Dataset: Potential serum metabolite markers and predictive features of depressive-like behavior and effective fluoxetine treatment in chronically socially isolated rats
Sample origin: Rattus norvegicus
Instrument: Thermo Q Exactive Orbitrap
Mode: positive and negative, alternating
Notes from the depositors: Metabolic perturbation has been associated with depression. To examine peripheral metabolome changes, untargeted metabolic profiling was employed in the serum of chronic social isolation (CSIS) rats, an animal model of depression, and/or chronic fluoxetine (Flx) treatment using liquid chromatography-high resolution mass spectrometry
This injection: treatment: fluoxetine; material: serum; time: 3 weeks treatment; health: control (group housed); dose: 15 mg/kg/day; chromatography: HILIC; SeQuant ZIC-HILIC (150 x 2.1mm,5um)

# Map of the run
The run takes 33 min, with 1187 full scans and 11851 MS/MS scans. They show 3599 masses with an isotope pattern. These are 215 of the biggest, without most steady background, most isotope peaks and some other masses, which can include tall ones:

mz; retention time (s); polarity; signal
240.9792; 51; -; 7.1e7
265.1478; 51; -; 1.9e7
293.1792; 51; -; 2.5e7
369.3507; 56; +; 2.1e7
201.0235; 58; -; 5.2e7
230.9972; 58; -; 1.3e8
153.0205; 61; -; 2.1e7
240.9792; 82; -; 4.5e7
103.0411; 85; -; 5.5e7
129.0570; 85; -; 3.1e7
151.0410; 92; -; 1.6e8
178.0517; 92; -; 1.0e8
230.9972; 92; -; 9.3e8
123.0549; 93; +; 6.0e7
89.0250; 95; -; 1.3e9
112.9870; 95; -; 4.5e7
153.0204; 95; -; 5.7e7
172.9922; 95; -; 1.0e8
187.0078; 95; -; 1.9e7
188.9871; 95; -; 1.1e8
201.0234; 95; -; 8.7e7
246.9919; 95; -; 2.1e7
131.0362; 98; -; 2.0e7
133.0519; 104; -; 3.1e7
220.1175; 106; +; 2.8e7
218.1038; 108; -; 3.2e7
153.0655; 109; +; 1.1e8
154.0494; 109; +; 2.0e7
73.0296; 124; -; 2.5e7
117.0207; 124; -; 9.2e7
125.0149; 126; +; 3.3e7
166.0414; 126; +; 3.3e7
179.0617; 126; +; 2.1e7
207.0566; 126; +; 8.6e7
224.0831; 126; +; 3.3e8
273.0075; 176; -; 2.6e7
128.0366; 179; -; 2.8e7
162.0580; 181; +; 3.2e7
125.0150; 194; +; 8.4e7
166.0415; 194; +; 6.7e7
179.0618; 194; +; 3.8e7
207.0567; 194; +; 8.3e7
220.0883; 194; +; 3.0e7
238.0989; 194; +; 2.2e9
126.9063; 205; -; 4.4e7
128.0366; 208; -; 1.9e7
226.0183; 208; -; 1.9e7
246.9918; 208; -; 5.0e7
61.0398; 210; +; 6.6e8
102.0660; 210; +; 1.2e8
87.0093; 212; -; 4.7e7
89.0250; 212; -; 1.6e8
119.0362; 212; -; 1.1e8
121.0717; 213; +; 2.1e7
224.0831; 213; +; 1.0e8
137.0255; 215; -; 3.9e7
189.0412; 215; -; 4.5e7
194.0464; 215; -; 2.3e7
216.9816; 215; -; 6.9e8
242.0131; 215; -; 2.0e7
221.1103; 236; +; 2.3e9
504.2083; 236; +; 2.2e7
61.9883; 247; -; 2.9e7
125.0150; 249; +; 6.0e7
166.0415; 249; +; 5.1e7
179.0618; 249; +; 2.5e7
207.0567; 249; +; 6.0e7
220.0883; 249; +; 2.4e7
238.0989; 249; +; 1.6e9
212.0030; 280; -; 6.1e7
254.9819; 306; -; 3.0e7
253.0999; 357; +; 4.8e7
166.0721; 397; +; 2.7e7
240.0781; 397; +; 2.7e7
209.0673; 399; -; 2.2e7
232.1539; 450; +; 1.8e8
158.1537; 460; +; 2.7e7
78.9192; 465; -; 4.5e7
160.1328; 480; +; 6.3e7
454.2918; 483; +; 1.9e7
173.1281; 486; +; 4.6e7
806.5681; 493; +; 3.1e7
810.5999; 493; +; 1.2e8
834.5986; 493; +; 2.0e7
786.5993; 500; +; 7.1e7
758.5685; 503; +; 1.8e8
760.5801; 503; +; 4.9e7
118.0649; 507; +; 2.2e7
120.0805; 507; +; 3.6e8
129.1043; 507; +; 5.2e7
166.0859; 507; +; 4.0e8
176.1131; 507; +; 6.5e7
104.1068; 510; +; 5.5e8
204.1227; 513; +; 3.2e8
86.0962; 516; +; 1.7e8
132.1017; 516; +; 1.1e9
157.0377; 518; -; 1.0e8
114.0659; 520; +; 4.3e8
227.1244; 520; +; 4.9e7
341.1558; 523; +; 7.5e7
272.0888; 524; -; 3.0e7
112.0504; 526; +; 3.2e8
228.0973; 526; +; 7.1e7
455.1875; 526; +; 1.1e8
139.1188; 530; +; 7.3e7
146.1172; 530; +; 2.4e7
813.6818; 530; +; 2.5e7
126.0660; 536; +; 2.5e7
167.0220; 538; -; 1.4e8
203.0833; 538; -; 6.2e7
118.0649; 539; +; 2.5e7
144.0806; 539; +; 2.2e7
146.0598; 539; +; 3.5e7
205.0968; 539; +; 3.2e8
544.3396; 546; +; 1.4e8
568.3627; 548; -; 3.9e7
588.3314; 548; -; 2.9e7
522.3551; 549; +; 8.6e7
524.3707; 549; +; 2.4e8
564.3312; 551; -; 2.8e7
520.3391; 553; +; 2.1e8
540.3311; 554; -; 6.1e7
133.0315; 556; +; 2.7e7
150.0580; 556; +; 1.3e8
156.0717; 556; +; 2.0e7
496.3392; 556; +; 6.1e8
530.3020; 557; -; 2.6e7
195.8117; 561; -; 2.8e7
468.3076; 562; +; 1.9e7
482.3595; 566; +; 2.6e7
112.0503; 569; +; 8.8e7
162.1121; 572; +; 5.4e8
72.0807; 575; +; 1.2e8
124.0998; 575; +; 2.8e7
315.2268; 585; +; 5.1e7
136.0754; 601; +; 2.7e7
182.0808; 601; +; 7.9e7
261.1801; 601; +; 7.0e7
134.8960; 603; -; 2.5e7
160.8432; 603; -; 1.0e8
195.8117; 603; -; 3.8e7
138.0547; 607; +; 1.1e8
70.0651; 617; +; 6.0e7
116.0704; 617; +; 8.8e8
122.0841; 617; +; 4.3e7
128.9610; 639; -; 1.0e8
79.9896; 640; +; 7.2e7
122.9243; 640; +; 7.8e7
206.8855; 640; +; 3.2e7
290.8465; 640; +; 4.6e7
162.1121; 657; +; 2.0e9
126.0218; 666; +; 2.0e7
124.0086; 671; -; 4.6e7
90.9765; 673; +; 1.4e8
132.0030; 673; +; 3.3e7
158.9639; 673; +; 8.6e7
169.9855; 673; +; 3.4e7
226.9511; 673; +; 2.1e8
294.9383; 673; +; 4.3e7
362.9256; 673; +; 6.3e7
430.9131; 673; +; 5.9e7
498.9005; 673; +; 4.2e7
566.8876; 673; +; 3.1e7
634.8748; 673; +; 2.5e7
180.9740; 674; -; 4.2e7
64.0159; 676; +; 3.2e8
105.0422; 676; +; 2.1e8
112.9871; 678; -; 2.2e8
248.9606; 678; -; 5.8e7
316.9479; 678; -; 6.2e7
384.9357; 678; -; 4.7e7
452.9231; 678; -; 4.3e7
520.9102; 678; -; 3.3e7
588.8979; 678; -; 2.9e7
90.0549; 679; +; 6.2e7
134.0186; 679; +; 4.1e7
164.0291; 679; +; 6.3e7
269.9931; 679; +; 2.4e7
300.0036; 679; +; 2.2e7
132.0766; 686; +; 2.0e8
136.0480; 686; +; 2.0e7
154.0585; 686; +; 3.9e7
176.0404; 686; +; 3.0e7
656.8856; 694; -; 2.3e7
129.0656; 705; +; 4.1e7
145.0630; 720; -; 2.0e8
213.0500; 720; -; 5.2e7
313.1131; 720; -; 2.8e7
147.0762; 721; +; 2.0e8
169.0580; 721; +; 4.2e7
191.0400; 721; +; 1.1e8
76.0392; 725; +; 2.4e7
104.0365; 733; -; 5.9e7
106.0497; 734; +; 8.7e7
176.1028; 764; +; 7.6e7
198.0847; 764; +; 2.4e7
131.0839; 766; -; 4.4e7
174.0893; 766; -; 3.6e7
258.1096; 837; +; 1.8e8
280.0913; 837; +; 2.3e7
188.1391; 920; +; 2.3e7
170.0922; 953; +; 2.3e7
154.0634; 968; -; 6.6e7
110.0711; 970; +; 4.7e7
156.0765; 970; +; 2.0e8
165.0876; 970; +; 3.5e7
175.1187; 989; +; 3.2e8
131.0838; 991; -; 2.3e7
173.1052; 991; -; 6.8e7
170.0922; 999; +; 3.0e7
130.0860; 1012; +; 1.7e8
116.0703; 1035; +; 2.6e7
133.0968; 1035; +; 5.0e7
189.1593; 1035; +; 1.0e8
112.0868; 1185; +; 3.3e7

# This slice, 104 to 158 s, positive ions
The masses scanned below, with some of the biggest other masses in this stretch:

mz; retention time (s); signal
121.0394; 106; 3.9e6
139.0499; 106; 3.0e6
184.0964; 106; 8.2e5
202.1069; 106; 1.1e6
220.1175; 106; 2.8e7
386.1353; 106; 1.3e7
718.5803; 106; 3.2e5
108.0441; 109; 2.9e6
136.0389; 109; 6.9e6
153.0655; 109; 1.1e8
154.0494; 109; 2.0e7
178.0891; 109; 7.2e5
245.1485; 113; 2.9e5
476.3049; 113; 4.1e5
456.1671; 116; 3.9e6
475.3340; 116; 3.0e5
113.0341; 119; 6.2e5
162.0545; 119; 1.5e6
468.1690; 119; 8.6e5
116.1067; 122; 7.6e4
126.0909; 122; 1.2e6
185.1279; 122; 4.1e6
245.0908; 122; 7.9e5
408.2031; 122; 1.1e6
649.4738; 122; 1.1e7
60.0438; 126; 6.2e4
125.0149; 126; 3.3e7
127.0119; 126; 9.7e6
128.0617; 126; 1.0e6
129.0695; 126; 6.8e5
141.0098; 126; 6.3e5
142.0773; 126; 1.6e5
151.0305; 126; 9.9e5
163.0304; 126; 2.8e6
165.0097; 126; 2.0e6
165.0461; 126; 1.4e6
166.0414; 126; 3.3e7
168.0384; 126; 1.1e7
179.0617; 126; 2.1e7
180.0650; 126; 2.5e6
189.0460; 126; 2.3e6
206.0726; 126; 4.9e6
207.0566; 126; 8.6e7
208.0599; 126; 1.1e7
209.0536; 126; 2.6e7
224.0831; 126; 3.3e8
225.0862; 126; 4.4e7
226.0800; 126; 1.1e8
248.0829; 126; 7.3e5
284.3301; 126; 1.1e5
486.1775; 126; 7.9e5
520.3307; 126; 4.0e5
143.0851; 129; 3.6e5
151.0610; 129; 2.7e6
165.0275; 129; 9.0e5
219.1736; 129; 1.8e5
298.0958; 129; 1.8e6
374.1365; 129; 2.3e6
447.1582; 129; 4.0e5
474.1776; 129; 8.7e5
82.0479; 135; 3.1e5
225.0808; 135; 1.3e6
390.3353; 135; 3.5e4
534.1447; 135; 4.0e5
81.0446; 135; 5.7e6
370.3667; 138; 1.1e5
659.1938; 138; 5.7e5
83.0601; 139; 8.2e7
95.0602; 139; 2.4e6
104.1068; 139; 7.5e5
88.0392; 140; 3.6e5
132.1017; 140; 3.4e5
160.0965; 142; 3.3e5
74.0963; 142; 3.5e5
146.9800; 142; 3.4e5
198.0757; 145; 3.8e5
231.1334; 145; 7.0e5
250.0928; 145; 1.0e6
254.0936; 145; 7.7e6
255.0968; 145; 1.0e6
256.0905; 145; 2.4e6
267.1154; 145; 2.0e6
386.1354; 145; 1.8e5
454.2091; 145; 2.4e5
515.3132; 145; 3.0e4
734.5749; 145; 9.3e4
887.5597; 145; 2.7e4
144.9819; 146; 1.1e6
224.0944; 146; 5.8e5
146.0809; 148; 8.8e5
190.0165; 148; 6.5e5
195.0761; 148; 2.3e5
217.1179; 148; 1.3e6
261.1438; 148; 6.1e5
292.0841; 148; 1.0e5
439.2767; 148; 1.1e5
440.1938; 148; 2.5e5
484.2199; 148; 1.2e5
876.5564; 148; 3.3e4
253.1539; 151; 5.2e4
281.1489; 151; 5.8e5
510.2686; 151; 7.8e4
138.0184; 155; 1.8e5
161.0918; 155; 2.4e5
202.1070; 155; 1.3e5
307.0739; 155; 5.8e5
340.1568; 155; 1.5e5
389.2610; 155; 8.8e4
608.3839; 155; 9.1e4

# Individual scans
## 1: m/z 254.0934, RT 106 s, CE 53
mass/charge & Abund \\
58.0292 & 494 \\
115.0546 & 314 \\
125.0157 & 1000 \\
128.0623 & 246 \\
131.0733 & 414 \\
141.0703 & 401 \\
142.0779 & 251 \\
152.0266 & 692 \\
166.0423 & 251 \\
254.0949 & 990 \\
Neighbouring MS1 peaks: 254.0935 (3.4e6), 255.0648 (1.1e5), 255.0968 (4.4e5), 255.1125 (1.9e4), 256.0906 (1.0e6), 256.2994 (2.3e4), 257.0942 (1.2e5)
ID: Ion C13H17ClNO2+, likely [M+H]+ of C13H16ClNO2; structure open.
Peak formulas, by exact mass: 58.0292 C2H4NO+ | 115.0546 C9H7+ | 125.0157 C7H6Cl+ | 128.0623 C10H8+• | 131.0733 C9H9N+• | 141.0703 C11H9+ | 142.0779 C11H10+• | 152.0266 C8H7ClN+ | 166.0423 C9H9ClN+ (loss of C4H8O2) | 254.0949 C13H17ClNO2+ (precursor)
Chance of each structure for C13H16ClNO2 [M+H]+: Cyclohexanone, 2-(2-chlorophenyl)-6-hydroxy-2-(methylamino), CNC1(c2ccccc2Cl)CCCC(O)C1=O 12% | other 88%

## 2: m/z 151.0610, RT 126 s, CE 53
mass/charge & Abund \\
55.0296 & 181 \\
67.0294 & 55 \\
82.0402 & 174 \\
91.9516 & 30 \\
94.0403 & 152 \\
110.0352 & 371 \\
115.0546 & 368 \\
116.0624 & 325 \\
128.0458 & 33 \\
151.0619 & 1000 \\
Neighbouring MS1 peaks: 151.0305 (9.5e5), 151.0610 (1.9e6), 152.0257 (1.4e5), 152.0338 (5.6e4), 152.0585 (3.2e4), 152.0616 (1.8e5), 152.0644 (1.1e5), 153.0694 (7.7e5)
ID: Ion formula C6H7N4O+; adduct and structure open.
Peak formulas, by exact mass: 55.0296 C2H3N2+ (loss of C4H4N2O) | 67.0294 C3H3N2+ (loss of C3H4N2O) | 82.0402 C3H4N3+ (loss of C3H3NO) | 94.0403 C4H4N3+ (loss of C2H3NO) | 110.0352 C4H4N3O+ (loss of C2H3N) | 151.0619 C6H7N4O+ (precursor)

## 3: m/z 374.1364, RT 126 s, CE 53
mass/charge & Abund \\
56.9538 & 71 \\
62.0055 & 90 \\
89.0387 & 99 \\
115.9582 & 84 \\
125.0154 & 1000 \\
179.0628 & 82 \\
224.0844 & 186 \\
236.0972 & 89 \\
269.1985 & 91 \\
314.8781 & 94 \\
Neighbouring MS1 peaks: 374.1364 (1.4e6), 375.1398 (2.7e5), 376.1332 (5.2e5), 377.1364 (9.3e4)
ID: Candidate ion formulas, none certain: C18H29ClNOS2+, score 0.28; C16H25NO7P+, score 0.15.

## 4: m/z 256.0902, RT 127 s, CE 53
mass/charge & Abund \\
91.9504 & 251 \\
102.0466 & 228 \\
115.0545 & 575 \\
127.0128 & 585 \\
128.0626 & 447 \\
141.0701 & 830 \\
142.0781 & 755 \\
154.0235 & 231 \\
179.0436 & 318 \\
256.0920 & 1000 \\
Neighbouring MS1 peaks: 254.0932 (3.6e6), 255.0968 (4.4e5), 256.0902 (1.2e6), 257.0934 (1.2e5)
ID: Best ion formula, uncertain: C13H17ClNO2+. The selected precursor is its M+2 isotope peak.

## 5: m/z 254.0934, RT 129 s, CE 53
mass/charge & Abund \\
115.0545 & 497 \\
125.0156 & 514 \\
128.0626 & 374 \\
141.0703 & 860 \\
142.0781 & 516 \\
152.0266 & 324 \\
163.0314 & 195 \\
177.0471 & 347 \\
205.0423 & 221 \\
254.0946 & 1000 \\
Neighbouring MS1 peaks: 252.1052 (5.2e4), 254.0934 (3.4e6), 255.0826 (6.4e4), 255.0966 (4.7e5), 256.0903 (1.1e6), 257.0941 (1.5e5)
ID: Ion C13H17ClNO2+, likely [M+H]+ of C13H16ClNO2; structure open.
Peak formulas, by exact mass: 115.0545 C9H7+ | 125.0156 C7H6Cl+ | 128.0626 C10H8+• | 141.0703 C11H9+ | 142.0781 C11H10+• | 152.0266 C8H7ClN+ | 163.0314 C10H8Cl+ (loss of C3H9NO2) | 177.0471 C11H10Cl+ (loss of C2H7NO2) | 205.0423 C12H10ClO+ | 254.0946 C13H17ClNO2+ (precursor)
Chance of each structure for C13H16ClNO2 [M+H]+: 4-Hydroxyketamine, CNC1(c2ccccc2Cl)CC(O)CCC1=O 13% | Cyclohexanone, 2-(2-chlorophenyl)-6-hydroxy-2-(methylamino), CNC1(c2ccccc2Cl)CCCC(O)C1=O 12% | CNC1(c2ccccc2Cl)CCC(O)CC1=O 9% | other 66%

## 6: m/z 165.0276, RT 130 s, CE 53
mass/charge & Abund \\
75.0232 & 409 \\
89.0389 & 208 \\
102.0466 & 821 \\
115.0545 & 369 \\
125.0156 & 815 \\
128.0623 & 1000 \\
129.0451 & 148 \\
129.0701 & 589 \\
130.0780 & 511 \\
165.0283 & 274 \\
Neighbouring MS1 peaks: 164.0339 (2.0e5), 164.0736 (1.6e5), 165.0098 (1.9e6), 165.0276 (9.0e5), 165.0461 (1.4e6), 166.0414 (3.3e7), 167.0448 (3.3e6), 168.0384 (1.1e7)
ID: Ion C10H8Cl+, likely [M+H]+ of C10H7Cl; structure open. The selected precursor is its M+2 isotope peak. The spectrum may be mixed.

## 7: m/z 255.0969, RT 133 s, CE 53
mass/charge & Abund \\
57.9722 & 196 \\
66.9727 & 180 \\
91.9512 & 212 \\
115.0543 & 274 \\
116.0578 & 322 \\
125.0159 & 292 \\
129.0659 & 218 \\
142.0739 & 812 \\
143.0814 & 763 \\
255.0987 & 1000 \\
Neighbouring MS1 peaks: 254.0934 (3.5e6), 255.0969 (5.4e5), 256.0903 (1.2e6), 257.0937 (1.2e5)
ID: Best ion formula, uncertain: C13H17ClNO2+. The selected precursor is its M+1 isotope peak.

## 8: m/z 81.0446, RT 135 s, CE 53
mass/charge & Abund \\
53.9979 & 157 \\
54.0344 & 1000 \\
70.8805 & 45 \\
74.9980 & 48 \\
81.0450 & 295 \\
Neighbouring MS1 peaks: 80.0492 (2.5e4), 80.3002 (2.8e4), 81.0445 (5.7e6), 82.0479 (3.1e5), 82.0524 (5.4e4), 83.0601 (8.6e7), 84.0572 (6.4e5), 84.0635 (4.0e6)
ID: Ion C4H5N2+, likely [M+H]+ of C4H4N2; structure open.
Peak formulas, by exact mass: 54.0344 C3H4N+ (loss of HCN) | 81.0450 C4H5N2+ (precursor)
Chance of each structure for C4H4N2 [M+H]+: Pyrimidine, c1cncnc1 29% | Pyridazine, c1ccnnc1 7% | Pyrazine, c1cnccn1 7% | other 57%

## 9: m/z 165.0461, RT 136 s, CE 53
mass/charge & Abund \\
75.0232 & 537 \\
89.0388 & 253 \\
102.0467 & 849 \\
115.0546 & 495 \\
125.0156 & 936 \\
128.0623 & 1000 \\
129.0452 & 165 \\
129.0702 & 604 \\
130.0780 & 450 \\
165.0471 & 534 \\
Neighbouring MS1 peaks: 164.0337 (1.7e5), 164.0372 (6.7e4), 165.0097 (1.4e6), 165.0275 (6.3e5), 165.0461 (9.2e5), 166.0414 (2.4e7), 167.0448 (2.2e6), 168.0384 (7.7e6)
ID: Neutral losses: HCl to 129.0702. The spectrum may be mixed.

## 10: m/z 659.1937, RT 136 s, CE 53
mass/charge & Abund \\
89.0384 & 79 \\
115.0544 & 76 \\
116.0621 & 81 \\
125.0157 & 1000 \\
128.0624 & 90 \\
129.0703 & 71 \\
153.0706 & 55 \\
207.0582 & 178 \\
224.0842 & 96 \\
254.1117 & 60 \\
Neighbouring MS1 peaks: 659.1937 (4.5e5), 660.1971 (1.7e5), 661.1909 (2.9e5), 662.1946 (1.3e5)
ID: Unassigned.

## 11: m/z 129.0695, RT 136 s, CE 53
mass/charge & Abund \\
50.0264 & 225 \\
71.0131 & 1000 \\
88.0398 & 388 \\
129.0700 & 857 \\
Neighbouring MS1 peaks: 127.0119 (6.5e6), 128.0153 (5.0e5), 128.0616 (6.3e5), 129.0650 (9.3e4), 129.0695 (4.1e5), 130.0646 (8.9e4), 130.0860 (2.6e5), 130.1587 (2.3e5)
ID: Best ion formula, uncertain: C10H9+. This scan alone may not settle the call.

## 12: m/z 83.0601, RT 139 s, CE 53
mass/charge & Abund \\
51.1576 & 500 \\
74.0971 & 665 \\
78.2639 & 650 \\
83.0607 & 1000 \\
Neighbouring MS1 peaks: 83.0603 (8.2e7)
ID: Best ion formula, uncertain: C4H7N2+. This scan alone may not settle the call. Some main peaks are unassigned, so the spectrum may be mixed.

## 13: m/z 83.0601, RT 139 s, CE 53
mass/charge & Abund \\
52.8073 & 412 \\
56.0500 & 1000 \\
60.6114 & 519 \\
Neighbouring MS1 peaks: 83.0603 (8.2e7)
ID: Ion C4H7N2+, likely [M+H]+ of C4H6N2; structure open. This scan alone may not settle the call.
Peak formulas, by exact mass: 56.0500 C3H6N+ (loss of HCN)
Chance of each structure for C4H6N2 [M+H]+: Fomepizole, Cc1cn[nH]c1 37% | 1-Methylimidazole, Cn1ccnc1 11% | 4-methylimidazole, Cc1cnc[nH]1 5% | other 47%

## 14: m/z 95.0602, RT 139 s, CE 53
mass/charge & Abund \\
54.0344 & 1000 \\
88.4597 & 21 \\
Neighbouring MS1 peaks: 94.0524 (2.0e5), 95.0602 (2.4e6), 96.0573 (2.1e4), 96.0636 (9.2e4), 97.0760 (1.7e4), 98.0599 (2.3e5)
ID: Ion formula C5H7N2+; adduct and structure open. This scan alone may not settle the call.
Peak formulas, by exact mass: 54.0344 C3H4N+ (loss of C2H3N)

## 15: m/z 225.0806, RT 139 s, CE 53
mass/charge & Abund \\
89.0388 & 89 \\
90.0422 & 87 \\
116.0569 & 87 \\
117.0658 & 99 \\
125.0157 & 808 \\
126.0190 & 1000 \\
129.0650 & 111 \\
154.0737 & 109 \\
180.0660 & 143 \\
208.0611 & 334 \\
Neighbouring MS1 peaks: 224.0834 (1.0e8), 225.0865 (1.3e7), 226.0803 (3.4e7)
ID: Not annotated. The spectrum may be mixed.

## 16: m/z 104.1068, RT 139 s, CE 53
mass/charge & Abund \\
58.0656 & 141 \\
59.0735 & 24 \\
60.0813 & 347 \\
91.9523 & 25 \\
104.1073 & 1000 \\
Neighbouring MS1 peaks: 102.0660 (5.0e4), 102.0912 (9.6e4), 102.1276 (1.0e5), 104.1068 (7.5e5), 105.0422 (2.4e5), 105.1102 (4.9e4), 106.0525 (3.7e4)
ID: [M]+ of C5H14NO; a weak lead is Choline, C[N+](C)(C)CCO or something close to it. Likely class: Organonitrogen compounds.
Peak formulas, by exact mass: 58.0656 C3H8N+ (loss of C2H6O) | 60.0813 C3H10N+ (loss of C2H4O) | 104.1073 C5H14NO+ (precursor)
Chance of each structure for C5H14NO [M]+: Choline, C[N+](C)(C)CCO 47% | other 53%

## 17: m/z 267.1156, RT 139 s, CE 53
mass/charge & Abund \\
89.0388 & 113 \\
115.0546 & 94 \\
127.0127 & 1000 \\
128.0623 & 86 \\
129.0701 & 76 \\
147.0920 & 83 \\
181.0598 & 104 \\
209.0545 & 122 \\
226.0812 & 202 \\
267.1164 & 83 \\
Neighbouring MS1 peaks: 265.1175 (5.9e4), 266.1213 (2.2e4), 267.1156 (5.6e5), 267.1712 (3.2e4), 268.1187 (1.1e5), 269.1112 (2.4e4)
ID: Unknown.

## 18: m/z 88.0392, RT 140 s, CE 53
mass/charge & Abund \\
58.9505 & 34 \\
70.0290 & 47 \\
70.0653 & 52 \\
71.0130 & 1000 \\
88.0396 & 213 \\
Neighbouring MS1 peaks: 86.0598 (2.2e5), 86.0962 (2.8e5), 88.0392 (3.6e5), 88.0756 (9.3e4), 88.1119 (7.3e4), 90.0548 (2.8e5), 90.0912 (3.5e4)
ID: Ion formula C3H6NO2+; adduct and structure open.
Peak formulas, by exact mass: 70.0290 C3H4NO+ (loss of H2O) | 71.0130 C3H3O2+ (loss of NH3) | 88.0396 C3H6NO2+ (precursor)

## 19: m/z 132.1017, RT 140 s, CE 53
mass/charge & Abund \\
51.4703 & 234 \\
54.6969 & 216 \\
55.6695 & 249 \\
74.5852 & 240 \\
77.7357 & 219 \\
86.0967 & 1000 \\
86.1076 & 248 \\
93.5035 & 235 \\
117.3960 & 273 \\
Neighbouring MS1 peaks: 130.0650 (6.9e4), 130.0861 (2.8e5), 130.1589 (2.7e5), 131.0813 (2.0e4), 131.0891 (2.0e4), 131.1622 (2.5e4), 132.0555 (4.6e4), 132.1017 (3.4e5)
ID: Ion formula C6H14NO2+; adduct and structure open. This scan alone may not settle the call. Some main peaks are unassigned, so the spectrum may be mixed.

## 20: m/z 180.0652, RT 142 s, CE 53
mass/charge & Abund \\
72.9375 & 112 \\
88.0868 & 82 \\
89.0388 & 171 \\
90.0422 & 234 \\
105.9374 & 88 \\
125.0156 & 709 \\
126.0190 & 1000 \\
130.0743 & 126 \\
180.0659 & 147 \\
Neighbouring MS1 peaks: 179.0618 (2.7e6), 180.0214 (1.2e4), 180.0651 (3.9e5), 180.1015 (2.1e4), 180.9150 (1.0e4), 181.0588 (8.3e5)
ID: Ion formula C11H12Cl+; adduct and structure open. The selected precursor is its M+1 isotope peak.

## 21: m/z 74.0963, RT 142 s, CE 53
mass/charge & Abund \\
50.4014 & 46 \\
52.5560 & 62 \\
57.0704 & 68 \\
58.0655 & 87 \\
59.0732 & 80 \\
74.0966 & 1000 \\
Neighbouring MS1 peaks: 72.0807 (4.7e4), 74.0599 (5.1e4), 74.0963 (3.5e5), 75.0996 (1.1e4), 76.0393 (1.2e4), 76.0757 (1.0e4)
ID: Ion formula C4H12N+; adduct and structure open. Likely class: Organonitrogen compounds.
Peak formulas, by exact mass: 57.0704 C4H9+ (loss of NH3) | 58.0655 C3H8N+ (loss of CH4) | 74.0966 C4H12N+ (precursor)

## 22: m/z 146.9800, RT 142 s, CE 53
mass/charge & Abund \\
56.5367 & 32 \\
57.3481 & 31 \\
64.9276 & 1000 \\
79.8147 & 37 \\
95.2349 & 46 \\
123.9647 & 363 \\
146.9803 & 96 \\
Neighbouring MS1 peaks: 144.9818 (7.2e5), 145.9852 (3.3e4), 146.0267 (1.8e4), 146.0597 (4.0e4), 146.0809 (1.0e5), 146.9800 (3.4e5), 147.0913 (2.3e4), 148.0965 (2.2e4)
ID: Reads as inorganic or metal-containing ion.

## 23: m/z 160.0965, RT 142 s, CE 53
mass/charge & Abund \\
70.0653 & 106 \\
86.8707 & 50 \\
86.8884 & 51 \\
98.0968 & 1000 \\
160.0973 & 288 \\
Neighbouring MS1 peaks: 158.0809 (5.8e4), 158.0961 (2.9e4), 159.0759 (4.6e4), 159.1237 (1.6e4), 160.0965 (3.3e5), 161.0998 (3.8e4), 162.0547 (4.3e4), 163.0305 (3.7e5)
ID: Ion formula C7H14NO3+; adduct and structure open.
Peak formulas, by exact mass: 70.0653 C4H8N+ (loss of C3H6O3) | 98.0968 C6H12N+ (loss of CH2O3) | 160.0973 C7H14NO3+ (precursor)

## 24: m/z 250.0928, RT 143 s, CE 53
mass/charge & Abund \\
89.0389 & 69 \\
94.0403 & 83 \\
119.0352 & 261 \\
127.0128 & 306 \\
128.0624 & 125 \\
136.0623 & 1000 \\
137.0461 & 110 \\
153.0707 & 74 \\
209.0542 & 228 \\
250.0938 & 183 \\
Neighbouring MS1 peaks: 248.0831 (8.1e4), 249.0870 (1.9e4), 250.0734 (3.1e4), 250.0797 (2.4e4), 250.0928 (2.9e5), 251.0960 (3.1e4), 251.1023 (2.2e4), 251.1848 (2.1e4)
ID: Ion C10H12N5O3+, likely [M+H]+ of C10H11N5O3; structure open. Likely class: Imidazopyrimidines.
Peak formulas, by exact mass: 89.0389 C7H5+ | 94.0403 C4H4N3+ | 119.0352 C5H3N4+ | 136.0623 C5H6N5+ | 137.0461 C5H5N4O+ | 209.0542 C7H7N5O3+• | 250.0938 C10H12N5O3+ (precursor)
Chance of each structure for C10H11N5O3 [M+H]+: Nc1ncnc2c1ncn2C1C=C(O)C(CO)O1 (in silico) 13% | Nc1ncnc2c1ncn2C1OC(CO)C=C1O 11% | Nc1ncnc2c1ncn2C1OC(CO)C2OC21 7% | other 69%

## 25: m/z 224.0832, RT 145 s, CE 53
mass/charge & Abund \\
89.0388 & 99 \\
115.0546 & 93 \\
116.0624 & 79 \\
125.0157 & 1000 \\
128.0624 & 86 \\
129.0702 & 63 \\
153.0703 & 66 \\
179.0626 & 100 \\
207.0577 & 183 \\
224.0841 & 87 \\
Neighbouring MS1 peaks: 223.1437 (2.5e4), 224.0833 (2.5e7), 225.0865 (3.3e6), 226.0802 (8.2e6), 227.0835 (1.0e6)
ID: Level 3: C12H14ClNO | [M+H]+ | Norketamine or isomer | NC1(c2ccccc2Cl)CCCCC1=O. (Benzene and substituted derivatives).
Peak formulas, by exact mass: 115.0546 C9H7+ | 125.0157 C7H6Cl+ (loss of C5H9NO) | 129.0702 C10H9+ (loss of C2H6ClNO) | 179.0626 C11H12Cl+ (loss of CH3NO) | 207.0577 C12H12ClO+ (loss of NH3) | 224.0841 C12H15ClNO+ (precursor)

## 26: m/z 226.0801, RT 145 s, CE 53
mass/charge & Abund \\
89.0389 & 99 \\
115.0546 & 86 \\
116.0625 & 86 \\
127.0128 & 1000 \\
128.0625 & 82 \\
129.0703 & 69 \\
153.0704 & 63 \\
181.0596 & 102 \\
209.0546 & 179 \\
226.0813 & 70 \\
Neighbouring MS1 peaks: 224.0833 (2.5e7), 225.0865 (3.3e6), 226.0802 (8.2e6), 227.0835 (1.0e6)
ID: Ion formula C12H15ClNO+; adduct and structure open. The selected precursor is its M+2 isotope peak.

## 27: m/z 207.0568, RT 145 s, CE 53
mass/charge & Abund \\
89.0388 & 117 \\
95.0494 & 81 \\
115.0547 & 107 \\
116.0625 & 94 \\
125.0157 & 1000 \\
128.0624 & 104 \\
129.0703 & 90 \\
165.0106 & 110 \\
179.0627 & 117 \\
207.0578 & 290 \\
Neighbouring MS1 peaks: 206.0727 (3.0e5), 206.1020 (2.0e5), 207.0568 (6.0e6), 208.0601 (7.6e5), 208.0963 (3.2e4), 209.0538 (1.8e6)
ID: Elutes with scan 25, and the two masses fit one molecule, C12H14ClNO, as [M+H]+ there and [M+H-NH3]+ here. So this ion is probably C12H12ClO+.
Peak formulas, by exact mass: 89.0388 C7H5+ | 95.0494 C6H7O+ | 115.0547 C9H7+ (loss of C3H5ClO) | 125.0157 C7H6Cl+ (loss of C5H6O) | 128.0624 C10H8+• | 129.0703 C10H9+ (loss of C2H3ClO) | 165.0106 C9H6ClO+ (loss of C3H6) | 179.0627 C11H12Cl+ (loss of CO) | 207.0578 C12H12ClO+ (precursor)

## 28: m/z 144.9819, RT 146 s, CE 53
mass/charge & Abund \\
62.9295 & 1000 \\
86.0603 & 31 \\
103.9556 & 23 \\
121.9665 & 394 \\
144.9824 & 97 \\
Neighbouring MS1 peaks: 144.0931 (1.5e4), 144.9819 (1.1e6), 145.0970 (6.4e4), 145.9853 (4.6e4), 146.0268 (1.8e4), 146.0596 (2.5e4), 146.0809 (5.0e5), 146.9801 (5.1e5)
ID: Reads as inorganic or metal-containing ion.

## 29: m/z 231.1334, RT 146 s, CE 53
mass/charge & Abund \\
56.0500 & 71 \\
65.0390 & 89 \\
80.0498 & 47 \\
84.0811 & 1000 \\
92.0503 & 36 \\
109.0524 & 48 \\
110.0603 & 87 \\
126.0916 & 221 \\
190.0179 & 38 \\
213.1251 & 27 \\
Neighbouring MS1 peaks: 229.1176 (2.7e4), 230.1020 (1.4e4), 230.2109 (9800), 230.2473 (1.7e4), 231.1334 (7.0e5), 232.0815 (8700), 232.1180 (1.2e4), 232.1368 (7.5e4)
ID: [M+H]+ of C10H18N2O4, probably N,N'-Diacetyl-lysine, CC(=O)NCCCCC(NC(C)=O)C(=O)O. Likely class: Carboxylic acids and derivatives.
Peak formulas, by exact mass: 56.0500 C3H6N+ | 65.0390 C5H5+ | 80.0498 C5H6N+ | 84.0811 C5H10N+ | 110.0603 C6H8NO+ | 126.0916 C7H12NO+
Chance of each structure for C10H18N2O4 [M+H]+: N,N'-Diacetyl-lysine, CC(=O)NCCCCC(NC(C)=O)C(=O)O 75% | other 25%

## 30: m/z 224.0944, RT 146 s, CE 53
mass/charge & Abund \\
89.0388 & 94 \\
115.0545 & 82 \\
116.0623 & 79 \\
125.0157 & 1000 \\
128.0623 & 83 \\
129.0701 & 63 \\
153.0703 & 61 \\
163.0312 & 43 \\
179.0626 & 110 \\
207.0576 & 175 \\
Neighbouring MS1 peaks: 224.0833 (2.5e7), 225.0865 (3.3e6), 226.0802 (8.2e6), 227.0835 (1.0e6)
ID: No confident match or formula. The spectrum may be mixed.

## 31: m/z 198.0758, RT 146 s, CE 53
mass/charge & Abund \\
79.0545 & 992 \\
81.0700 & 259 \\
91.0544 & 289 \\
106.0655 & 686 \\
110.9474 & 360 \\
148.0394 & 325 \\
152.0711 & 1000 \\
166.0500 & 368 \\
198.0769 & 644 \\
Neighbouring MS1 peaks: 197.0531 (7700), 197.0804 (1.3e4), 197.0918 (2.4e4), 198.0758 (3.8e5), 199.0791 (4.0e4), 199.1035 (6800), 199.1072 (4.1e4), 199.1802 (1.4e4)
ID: Ion formula C9H12NO4+; adduct and structure open.
Peak formulas, by exact mass: 79.0545 C6H7+ | 81.0700 C6H9+ | 91.0544 C7H7+ | 106.0655 C7H8N+ (loss of C2H4O4) | 148.0394 C8H6NO2+ | 152.0711 C8H10NO2+ (loss of CH2O2) | 166.0500 C8H8NO3+ (loss of CH4O) | 198.0769 C9H12NO4+ (precursor)
Chance of each structure for C9H11NO4 [M+H]+: NC1C2CC3C1OC(=O)C3C2C(=O)O 10% | 2-(4-hydroxy-3,5-dimethyl-6-oxo-1H-pyridin-2-yl)acetic acid, Cc1c(O)nc(CC(=O)O)c(C)c1O 8% | 3-aminotricyclo[2.2.1.02,6]heptane-1,3-dicarboxylic acid, NC1(C(=O)O)C2CC3C1C3(C(=O)O)C2 7% | CC=C1C=C(C(=O)O)NC(C(=O)O)C1 (in silico) 7% | 8,9-dihydroxy-4-azatricyclo[5.2.1.02,6]decane-3,5-dione, O=C1NC(=O)C2C3CC(C(O)C3O)C12 (in silico) 3% | other 65%

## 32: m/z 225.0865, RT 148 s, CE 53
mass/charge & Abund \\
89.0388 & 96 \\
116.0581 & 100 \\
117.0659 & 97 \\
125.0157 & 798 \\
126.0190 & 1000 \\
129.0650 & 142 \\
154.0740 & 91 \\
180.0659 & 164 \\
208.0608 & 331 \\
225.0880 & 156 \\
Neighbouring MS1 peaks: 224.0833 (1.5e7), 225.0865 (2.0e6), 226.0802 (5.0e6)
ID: Ion formula C12H15ClNO+; adduct and structure open. The selected precursor is its M+1 isotope peak.

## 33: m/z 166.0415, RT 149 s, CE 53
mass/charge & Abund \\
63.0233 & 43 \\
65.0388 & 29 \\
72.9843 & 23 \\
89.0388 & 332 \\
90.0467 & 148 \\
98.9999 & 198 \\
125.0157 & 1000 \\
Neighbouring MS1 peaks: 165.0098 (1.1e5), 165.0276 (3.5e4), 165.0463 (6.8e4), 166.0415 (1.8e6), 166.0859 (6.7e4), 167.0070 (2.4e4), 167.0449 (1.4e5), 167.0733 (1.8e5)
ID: Ion formula C9H9ClN+; adduct and structure open. Likely class: Benzene and substituted derivatives.
Peak formulas, by exact mass: 63.0233 C5H3+ | 89.0388 C7H5+ (loss of C2H4ClN) | 90.0467 C7H6+• | 98.9999 C5H4Cl+ (loss of C4H5N) | 125.0157 C7H6Cl+ (loss of C2H3N)

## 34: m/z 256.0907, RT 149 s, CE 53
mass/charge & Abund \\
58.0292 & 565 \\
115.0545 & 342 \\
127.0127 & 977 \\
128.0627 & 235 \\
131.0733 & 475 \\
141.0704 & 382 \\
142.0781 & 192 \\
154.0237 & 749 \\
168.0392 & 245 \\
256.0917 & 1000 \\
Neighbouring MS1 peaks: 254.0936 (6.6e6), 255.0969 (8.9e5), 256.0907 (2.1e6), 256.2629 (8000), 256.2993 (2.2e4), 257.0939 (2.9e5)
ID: Ion C13H17ClNO2+, likely [M+H]+ of C13H16ClNO2; structure open. The selected precursor is its M+2 isotope peak.

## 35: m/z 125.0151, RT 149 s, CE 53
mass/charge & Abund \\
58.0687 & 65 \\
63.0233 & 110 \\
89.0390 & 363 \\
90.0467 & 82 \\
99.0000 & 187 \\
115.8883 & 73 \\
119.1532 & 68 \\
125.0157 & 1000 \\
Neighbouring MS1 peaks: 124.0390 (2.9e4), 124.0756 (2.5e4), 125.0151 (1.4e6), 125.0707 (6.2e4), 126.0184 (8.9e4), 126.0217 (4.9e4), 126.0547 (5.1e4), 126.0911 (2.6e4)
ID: Elutes with scan 25, whose fragments include this mass, so it may be a piece formed before the scan. Without that clue: Ion formula C7H6Cl+; adduct and structure open.
Peak formulas, by exact mass: 63.0233 C5H3+ (loss of C2H3Cl) | 89.0390 C7H5+ (loss of HCl) | 90.0467 C7H6+• | 99.0000 C5H4Cl+ (loss of C2H2) | 125.0157 C7H6Cl+ (precursor)

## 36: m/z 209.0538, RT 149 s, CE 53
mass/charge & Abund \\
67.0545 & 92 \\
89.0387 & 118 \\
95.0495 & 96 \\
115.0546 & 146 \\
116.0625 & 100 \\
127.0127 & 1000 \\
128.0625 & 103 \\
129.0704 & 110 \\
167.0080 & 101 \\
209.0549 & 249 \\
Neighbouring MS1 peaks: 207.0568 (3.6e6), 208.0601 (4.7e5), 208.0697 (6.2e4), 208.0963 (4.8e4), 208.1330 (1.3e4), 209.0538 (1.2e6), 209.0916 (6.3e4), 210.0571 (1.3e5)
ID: Ion formula C12H12ClO+; adduct and structure open. The selected precursor is its M+2 isotope peak.

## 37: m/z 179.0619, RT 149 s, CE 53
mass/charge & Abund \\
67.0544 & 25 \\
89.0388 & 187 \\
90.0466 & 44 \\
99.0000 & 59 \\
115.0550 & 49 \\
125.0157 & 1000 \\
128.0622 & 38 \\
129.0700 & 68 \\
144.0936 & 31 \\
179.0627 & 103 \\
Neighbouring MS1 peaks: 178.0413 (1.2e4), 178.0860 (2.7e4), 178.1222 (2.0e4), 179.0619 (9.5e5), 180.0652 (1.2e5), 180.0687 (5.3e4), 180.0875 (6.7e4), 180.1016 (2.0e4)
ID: Ion formula C11H12Cl+; adduct and structure open. Likely class: Benzene and substituted derivatives. Possibly formed in the source.
Peak formulas, by exact mass: 89.0388 C7H5+ (loss of C4H7Cl) | 99.0000 C5H4Cl+ (loss of C6H8) | 115.0550 C9H7+ (loss of C2H5Cl) | 125.0157 C7H6Cl+ (loss of C4H6) | 129.0700 C10H9+ (loss of CH3Cl) | 179.0627 C11H12Cl+ (precursor)

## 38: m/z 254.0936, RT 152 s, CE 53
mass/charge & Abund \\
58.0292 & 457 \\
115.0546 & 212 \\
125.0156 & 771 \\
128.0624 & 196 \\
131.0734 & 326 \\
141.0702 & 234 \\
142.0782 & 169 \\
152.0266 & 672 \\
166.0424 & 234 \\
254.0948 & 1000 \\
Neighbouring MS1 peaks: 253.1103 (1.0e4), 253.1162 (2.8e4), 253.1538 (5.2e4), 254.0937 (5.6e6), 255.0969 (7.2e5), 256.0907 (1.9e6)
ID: Ion C13H17ClNO2+, likely [M+H]+ of C13H16ClNO2; structure open.
Peak formulas, by exact mass: 58.0292 C2H4NO+ | 115.0546 C9H7+ | 125.0156 C7H6Cl+ | 128.0624 C10H8+• | 131.0734 C9H9N+• | 141.0702 C11H9+ | 142.0782 C11H10+• | 152.0266 C8H7ClN+ | 166.0424 C9H9ClN+ (loss of C4H8O2) | 254.0948 C13H17ClNO2+ (precursor)
Chance of each structure for C13H16ClNO2 [M+H]+: Cyclohexanone, 2-(2-chlorophenyl)-6-hydroxy-2-(methylamino), CNC1(c2ccccc2Cl)CCCC(O)C1=O 10% | other 90%

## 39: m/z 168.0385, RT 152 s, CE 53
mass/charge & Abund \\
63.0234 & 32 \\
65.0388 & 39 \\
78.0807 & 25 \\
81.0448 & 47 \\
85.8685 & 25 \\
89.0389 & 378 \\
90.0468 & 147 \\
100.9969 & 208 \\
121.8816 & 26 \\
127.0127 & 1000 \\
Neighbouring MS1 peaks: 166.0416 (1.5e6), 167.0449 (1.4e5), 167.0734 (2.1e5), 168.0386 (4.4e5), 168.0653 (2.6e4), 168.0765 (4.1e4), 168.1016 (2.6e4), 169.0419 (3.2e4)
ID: Ion formula C9H9ClN+; adduct and structure open. The selected precursor is its M+2 isotope peak.

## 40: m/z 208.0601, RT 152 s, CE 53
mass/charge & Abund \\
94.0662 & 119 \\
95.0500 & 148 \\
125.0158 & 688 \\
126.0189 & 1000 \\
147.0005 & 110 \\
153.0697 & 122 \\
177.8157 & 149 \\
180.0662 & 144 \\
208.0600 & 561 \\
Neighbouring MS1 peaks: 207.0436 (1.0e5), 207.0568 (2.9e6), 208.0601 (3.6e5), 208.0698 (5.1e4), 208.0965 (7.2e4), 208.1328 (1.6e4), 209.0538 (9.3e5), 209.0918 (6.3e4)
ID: Ion formula C12H12ClO+; adduct and structure open. The selected precursor is its M+1 isotope peak.

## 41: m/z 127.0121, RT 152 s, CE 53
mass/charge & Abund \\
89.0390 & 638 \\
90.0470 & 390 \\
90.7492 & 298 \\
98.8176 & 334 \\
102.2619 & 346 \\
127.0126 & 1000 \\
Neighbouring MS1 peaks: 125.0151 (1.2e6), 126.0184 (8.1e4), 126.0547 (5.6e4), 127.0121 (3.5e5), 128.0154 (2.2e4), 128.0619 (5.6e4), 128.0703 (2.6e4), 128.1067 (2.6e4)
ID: Ion formula C7H6Cl+; adduct and structure open. The selected precursor is its M+2 isotope peak.

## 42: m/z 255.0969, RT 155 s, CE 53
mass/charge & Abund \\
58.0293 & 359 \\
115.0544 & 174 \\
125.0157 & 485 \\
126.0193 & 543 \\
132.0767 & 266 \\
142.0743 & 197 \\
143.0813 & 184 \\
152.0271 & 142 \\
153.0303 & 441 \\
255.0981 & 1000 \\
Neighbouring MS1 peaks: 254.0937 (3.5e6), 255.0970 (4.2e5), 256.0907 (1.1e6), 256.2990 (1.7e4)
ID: Ion formula C13H17ClNO2+; adduct and structure open. The selected precursor is its M+1 isotope peak.

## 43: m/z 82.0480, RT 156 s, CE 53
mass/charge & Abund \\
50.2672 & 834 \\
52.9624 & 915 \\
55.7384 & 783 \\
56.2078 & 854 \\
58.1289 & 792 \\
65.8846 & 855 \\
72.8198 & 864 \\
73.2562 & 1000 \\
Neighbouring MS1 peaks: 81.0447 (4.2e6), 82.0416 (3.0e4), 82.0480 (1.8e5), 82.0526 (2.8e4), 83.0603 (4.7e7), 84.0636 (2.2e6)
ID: Ion formula C4H5N2+; adduct and structure open. The selected precursor is its M+1 isotope peak.

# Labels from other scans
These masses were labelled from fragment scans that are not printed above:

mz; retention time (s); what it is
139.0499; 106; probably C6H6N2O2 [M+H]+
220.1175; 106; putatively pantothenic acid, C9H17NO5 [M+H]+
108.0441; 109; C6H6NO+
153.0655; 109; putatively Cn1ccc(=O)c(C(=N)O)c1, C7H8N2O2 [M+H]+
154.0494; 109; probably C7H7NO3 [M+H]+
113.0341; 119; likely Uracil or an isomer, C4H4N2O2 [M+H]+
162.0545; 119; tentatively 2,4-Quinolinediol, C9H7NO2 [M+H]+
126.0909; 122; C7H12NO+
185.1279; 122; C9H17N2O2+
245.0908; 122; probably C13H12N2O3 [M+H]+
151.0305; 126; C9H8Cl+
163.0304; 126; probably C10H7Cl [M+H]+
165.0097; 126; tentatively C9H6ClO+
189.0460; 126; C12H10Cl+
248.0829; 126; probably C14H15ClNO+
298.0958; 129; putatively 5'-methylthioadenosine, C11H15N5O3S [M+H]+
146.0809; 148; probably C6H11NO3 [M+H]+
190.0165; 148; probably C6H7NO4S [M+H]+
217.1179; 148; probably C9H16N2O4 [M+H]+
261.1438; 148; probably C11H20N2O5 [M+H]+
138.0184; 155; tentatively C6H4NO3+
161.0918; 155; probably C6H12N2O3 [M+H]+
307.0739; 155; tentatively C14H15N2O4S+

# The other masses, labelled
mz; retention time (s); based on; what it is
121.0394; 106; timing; probably [M+H-H2O]+ of the molecule that gives 139.0499 (C6H6N2O2)
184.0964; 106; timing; probably [M+H-2H2O]+ of the molecule that gives 220.1175 (putatively pantothenic acid)
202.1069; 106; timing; probably [M+H-H2O]+ of the molecule that gives 220.1175 (putatively pantothenic acid)
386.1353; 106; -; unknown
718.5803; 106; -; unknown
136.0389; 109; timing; probably [M+H-H2O]+ of the molecule that gives 154.0494 (C7H7NO3)
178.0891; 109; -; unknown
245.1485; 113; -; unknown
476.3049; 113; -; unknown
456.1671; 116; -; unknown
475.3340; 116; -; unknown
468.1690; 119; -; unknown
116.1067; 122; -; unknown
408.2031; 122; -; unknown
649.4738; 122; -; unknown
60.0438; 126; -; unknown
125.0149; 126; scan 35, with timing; C7H6Cl+, probably an in-source fragment of the molecule that gives 224.0831 (tentatively Norketamine or an isomer)
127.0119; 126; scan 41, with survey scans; probably an isotope peak of 125.0149
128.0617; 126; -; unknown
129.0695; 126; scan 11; tentatively C10H9+
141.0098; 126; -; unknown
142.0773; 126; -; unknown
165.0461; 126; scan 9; unknown
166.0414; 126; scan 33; C9H9ClN+
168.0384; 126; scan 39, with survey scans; probably an isotope peak of 166.0414
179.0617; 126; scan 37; C11H12Cl+
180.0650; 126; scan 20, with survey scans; probably an isotope peak of 179.0617
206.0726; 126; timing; probably [M+H-H2O]+ of the molecule that gives 224.0831 (tentatively Norketamine or an isomer)
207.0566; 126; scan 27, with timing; probably [M+H-NH3]+ of the molecule that gives 224.0831 (tentatively Norketamine or an isomer)
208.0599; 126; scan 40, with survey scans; probably an isotope peak of 207.0566
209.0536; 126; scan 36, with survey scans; probably an isotope peak of 207.0566
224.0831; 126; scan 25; tentatively Norketamine or an isomer, C12H14ClNO [M+H]+
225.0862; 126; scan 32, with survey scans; probably an isotope peak of 224.0831
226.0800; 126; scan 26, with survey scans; probably an isotope peak of 224.0831
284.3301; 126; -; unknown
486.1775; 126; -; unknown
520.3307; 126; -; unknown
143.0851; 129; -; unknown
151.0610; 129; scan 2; C6H7N4O+
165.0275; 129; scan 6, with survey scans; probably an isotope peak of 163.0304
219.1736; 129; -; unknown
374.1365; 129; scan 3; unknown
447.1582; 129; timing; probably [2M+H]+ of the molecule that gives 224.0831 (tentatively Norketamine or an isomer)
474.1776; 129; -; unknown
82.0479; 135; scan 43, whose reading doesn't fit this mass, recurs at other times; unknown (perhaps background, or a peak's tail)
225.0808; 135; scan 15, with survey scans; probably an isotope peak of 224.0831
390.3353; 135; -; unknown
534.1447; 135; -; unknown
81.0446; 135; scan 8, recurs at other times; probably C4H4N2 [M+H]+ (perhaps background, or a peak's tail)
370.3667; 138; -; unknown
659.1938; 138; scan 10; unknown
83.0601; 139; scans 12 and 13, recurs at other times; probably C4H6N2 [M+H]+ (perhaps background, or a peak's tail)
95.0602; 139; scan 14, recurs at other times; probably C5H7N2+ (perhaps background, or a peak's tail)
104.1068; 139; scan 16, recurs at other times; tentatively Choline or an isomer, C5H14NO [M]+ (perhaps background, or a peak's tail)
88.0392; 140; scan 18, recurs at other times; C3H6NO2+ (perhaps background, or a peak's tail)
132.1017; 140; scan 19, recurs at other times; probably C6H14NO2+ (the spectrum may be mixed) (perhaps background, or a peak's tail)
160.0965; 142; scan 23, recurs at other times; C7H14NO3+ (perhaps background, or a peak's tail)
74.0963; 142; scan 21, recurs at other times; C4H12N+ (perhaps background, or a peak's tail)
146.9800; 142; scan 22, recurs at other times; probably an inorganic or metal-containing ion (perhaps background, or a peak's tail)
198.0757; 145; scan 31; C9H12NO4+
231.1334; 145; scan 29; likely N,N'-Diacetyl-lysine, C10H18N2O4 [M+H]+
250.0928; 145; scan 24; probably C10H11N5O3 [M+H]+
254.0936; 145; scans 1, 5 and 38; probably C13H16ClNO2 [M+H]+
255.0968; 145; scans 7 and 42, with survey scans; probably an isotope peak of 254.0936
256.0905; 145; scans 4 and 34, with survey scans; probably an isotope peak of 254.0936
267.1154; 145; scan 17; unknown
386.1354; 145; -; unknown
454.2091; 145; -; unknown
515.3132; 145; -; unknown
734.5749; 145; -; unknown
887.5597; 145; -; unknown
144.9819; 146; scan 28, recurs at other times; probably an inorganic or metal-containing ion (perhaps background, or a peak's tail)
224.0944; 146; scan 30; unknown
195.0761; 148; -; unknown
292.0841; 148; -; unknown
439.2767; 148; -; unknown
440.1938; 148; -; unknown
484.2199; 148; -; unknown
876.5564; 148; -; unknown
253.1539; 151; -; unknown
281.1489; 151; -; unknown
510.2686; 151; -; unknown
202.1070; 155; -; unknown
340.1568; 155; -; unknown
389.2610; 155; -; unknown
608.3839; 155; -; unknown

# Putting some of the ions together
- At 106 s, 3 masses probably come from one molecule, putatively pantothenic acid (C9H17NO5): 220.1175 [M+H]+, 202.1069 [M+H-H2O]+ and 184.0964 [M+H-2H2O]+.
- At 106 s, 2 masses probably come from one molecule, C6H6N2O2: 139.0499 [M+H]+ and 121.0394 [M+H-H2O]+.
- At 109 s, 2 masses probably come from one molecule, C7H7NO3: 154.0494 [M+H]+ and 136.0389 [M+H-H2O]+.
- At 126 s, 5 masses probably come from one molecule, tentatively Norketamine or an isomer (C12H14ClNO): 224.0831 [M+H]+, 206.0726 [M+H-H2O]+, 447.1582 [2M+H]+, 207.0566 [M+H-NH3]+ and 125.0149 fragment.